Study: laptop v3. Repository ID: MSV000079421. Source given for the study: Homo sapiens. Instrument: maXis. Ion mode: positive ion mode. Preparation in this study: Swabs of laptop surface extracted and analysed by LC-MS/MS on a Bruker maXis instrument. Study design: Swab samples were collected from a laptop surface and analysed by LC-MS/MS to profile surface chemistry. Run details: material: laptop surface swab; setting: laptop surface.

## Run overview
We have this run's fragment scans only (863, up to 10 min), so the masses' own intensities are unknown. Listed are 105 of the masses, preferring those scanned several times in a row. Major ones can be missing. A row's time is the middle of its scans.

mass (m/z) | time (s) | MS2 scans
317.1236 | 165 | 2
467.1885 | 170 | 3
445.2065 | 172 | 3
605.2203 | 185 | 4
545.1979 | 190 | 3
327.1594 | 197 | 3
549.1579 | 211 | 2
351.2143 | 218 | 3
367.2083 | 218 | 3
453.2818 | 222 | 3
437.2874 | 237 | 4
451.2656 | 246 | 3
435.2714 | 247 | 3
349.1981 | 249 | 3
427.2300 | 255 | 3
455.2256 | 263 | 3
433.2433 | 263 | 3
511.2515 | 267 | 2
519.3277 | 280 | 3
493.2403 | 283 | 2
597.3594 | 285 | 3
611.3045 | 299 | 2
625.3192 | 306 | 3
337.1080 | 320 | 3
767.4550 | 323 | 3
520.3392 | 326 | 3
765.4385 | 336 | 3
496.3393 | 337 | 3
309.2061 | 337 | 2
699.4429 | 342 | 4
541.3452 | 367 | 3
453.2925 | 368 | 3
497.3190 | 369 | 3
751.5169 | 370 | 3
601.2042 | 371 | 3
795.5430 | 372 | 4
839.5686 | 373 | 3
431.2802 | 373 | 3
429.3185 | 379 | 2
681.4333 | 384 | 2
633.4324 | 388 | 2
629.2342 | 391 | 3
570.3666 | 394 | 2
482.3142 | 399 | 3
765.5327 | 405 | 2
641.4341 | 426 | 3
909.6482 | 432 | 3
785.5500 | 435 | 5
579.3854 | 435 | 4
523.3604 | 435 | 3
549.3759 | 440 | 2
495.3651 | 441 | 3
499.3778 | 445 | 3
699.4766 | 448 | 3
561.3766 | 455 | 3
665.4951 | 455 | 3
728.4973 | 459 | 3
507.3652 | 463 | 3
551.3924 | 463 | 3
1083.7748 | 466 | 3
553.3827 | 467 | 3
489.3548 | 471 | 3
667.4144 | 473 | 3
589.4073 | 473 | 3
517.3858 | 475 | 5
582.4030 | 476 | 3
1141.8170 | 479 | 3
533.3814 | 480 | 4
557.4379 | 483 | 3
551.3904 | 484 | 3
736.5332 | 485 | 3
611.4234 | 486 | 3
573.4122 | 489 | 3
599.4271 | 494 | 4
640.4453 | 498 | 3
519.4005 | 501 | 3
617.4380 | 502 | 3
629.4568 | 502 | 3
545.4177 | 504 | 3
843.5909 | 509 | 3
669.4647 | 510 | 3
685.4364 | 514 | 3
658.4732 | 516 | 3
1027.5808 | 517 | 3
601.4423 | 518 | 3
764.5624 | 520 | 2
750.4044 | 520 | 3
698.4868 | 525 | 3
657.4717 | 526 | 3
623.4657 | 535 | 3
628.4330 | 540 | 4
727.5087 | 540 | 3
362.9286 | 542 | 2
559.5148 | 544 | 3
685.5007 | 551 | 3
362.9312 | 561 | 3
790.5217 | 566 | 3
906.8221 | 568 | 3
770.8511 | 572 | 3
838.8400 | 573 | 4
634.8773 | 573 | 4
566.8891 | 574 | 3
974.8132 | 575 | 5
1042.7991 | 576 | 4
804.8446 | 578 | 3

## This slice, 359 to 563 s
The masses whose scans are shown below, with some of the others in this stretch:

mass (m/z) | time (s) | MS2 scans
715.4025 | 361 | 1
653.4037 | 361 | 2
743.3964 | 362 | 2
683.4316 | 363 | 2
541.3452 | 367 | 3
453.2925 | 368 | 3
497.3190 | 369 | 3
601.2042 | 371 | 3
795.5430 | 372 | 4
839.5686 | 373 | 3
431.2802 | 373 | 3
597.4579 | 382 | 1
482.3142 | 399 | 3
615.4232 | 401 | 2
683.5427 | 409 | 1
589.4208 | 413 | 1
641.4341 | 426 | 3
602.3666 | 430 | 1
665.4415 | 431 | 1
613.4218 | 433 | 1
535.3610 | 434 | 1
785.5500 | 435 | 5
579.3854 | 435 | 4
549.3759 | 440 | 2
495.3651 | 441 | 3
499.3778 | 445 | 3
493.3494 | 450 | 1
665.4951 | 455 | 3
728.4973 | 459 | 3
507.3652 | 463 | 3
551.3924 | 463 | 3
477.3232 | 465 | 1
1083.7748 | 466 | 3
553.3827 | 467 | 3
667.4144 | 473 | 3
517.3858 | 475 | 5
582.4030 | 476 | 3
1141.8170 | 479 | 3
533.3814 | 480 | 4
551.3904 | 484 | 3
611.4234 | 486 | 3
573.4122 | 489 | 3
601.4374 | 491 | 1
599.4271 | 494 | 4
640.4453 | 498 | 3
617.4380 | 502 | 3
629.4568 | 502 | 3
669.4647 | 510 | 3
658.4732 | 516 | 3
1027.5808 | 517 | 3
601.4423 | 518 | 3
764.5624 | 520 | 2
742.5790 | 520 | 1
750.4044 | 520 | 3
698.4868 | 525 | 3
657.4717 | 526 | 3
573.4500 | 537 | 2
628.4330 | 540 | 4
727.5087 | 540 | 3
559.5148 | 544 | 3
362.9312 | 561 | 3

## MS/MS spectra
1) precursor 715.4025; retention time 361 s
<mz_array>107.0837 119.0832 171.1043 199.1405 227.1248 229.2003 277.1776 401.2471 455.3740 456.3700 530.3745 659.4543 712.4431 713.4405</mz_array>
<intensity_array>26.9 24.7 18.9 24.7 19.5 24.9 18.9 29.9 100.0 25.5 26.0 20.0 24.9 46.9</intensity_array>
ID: Unassigned.

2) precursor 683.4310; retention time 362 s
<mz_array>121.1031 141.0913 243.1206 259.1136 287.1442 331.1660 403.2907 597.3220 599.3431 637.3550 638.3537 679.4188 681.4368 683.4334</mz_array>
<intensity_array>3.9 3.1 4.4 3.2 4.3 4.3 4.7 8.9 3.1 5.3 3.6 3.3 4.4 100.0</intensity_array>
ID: Small ions: 141.0913 C8H13O2+.

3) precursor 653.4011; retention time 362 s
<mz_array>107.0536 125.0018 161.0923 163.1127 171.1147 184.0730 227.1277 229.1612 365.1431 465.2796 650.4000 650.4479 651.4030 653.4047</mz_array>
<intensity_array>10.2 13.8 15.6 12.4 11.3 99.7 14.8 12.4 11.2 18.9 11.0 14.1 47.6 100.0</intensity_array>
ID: Small ions: 163.1127 C11H15O+.

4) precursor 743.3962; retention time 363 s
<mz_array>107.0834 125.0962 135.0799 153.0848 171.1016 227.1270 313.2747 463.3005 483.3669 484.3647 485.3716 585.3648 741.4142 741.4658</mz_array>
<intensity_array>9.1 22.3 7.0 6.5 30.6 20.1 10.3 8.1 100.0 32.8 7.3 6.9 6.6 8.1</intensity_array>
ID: Probably PI 25:1;O2, C34H63O15P, as [M+H]+.
Peak formulas, by exact mass: 125.0962 C8H13O+; 135.0799 C9H11O+; 171.1016 C9H15O3+; 227.1270 C12H19O4+; 313.2747 C19H37O3+; 483.3669 C28H51O6+; 585.3648 C31H53O10+

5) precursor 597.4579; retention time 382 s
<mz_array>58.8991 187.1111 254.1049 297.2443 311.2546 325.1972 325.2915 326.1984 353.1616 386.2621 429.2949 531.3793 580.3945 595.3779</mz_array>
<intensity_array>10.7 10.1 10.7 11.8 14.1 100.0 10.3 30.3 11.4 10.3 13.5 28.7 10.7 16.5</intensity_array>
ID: Best ion formula, uncertain: C31H65O10+. The call may need more than this one scan. Some main peaks are unassigned, so the spectrum may be mixed.

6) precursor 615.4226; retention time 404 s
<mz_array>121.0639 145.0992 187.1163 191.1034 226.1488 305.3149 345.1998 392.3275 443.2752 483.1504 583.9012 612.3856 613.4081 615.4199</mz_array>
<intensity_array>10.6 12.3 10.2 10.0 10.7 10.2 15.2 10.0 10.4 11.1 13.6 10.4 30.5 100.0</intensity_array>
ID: Best ion formula, uncertain: C35H60NaO7+.

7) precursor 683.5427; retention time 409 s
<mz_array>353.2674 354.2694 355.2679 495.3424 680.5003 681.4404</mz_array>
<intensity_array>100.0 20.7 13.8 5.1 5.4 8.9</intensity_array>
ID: Ion formula C38H76NaO8+; adduct and structure open. A better scan would help confirm this.

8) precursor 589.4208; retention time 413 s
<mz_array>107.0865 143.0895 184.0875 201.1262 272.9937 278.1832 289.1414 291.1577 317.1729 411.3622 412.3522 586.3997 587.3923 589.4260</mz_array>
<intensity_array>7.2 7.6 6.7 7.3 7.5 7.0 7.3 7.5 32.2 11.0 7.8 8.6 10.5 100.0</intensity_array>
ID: Small ions: 107.0865 C8H11+.

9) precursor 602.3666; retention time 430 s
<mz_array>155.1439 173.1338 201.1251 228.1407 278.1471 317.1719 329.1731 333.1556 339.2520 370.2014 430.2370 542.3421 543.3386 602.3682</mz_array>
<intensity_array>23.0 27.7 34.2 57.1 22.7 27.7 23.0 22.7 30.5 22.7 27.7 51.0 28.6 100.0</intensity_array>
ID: Small ions: 155.1439 C10H19O+.

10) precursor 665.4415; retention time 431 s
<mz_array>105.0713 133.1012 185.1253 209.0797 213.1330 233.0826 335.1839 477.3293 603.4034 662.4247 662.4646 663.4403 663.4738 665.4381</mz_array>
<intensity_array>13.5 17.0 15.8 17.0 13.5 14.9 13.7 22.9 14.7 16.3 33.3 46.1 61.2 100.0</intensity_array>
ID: Small ions: 133.1012 C10H13+.

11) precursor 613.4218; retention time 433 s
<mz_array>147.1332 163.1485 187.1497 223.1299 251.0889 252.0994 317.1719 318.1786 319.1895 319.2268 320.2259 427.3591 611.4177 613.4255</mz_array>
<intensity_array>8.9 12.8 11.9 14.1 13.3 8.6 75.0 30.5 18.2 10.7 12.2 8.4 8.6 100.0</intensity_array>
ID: Small ions: 163.1485 C12H19+.

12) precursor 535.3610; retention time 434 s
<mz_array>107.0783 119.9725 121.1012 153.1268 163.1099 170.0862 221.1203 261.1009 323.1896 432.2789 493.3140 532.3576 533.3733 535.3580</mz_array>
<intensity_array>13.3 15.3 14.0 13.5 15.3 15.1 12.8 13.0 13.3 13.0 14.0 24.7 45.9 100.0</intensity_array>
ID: Losses from the precursor: C3H6 to 493.3140. Small ions: 121.1012 C9H13+.

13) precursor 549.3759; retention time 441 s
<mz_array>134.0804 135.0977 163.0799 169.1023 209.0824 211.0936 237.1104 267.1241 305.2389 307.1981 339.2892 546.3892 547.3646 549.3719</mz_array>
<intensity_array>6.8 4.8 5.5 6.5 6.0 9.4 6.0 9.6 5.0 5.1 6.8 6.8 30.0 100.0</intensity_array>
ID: Small ions: 134.0804 C5H12NO3+.

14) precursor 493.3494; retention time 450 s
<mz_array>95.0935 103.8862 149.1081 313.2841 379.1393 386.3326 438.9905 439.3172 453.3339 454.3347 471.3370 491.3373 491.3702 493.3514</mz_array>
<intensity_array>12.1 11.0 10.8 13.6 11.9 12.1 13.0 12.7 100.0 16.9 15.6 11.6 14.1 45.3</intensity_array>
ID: Losses from the precursor: 3 H2O to 439.3172, C6H12O6 to 313.2841.

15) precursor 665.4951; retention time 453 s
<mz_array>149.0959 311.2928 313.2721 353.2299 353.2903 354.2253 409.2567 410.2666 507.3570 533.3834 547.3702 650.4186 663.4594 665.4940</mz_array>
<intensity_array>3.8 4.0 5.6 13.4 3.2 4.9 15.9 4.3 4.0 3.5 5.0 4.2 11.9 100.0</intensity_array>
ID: Unassigned.

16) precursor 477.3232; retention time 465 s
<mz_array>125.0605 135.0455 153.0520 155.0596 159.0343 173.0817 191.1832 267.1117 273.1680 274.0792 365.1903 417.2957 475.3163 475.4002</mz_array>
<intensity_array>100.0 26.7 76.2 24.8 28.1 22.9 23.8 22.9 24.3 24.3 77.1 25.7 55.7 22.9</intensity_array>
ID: Best ion formula, uncertain: C28H45O6+. A better scan would help confirm this.

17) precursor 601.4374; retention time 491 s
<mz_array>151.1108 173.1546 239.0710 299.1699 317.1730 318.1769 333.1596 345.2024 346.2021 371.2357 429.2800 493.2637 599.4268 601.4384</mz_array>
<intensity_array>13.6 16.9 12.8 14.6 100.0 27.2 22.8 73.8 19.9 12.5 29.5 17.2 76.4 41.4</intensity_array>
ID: Small ions: 173.1546 C10H21O2+.

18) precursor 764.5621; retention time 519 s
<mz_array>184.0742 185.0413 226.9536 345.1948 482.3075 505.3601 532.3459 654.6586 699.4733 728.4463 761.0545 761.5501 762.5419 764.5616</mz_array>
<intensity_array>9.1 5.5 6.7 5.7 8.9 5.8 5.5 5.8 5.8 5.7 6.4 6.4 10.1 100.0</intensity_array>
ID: Lipid: PC O-36:6 (C44H78NO7P, [M+H]+).
Peak formulas, by exact mass: 184.0742 C5H15NO4P+; 345.1948 C20H27NO4+•; 764.5616 C44H79NO7P+ precursor

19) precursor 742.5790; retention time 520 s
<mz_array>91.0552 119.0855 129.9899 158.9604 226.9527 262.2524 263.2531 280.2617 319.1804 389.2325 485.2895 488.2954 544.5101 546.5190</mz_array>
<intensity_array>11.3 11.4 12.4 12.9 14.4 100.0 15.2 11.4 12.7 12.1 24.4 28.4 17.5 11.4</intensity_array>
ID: Probably HexCer 36:2;O3, C42H79NO9, as [M+H]+.
Peak formulas, by exact mass: 91.0552 C7H7+; 119.0855 C9H11+; 129.9899 C4H2O5+•; 262.2524 C18H32N+; 280.2617 C18H34NO+; 389.2325 C23H33O5+; 488.2954 C25H44O9+•; 544.5101 C36H66NO2+; 546.5190 C40H66+•

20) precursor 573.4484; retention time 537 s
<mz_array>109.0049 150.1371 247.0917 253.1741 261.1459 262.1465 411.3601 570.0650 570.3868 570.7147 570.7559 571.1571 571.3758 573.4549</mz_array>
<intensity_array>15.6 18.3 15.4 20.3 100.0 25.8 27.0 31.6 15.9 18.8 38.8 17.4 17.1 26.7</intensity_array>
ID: Best ion formula, uncertain: C36H61O5+. A better scan would help confirm this. Some main peaks are unassigned, so the spectrum may be mixed.

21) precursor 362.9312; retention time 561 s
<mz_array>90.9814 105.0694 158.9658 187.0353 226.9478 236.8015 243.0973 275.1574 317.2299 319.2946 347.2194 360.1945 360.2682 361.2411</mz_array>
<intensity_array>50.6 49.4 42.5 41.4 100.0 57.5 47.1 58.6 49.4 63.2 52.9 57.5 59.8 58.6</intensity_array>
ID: Small ions: 105.0694 C8H9+.

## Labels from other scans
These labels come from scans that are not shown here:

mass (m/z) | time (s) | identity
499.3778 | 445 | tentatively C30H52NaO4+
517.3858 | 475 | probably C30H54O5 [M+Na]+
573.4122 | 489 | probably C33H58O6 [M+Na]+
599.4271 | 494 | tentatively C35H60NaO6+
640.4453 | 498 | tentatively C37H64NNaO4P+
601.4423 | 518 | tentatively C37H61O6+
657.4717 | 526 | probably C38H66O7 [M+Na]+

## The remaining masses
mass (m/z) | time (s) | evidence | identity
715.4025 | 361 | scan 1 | not assigned
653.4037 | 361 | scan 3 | not assigned
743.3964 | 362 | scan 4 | likely PI 25:1;O2, C34H63O15P [M+H]+
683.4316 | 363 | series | probably a PEG-type polymer or detergent, in a series with steps of C2H4O
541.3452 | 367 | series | probably a PEG-type polymer or detergent, in a series with steps of C2H4O
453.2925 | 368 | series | probably a PEG-type polymer or detergent, in a series with steps of C2H4O
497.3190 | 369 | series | probably a PEG-type polymer or detergent, in a series with steps of C2H4O
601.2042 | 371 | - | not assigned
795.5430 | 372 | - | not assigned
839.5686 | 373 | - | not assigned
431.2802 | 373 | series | probably a PEG-type polymer or detergent, in a series with steps of C2H4O
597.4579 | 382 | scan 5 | tentatively C31H65O10+ (the spectrum may be mixed)
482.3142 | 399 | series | probably a PEG-type polymer or detergent, in a series with steps of C2H4O
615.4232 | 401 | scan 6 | tentatively C35H60NaO7+
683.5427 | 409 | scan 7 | probably C38H76NaO8+
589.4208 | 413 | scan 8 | not assigned
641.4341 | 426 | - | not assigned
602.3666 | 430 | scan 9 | not assigned
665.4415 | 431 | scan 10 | not assigned
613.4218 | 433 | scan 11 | not assigned
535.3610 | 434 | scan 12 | not assigned
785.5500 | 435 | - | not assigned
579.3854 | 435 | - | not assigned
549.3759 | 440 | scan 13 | not assigned
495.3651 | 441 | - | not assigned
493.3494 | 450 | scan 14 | not assigned
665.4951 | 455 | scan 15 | not assigned
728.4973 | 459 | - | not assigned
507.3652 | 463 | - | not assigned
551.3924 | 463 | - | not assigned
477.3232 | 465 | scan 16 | tentatively C28H45O6+
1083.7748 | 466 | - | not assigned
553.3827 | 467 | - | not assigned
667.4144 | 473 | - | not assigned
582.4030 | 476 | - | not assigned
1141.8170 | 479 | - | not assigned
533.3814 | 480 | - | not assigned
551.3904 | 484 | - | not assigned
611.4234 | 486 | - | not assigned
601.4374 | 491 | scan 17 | not assigned
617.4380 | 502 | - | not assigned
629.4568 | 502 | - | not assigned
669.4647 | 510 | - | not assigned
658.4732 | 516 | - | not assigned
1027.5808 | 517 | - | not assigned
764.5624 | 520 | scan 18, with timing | PC O-36:6, C44H78NO7P [M+H]+, though it may just be [M+Na]+ of the molecule that gives 742.5790 (likely HexCer 36:2;O3)
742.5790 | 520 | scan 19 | likely HexCer 36:2;O3, C42H79NO9 [M+H]+
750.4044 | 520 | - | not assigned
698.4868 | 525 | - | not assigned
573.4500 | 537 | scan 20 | tentatively C36H61O5+ (the spectrum may be mixed)
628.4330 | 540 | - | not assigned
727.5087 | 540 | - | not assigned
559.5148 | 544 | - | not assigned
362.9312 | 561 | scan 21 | not assigned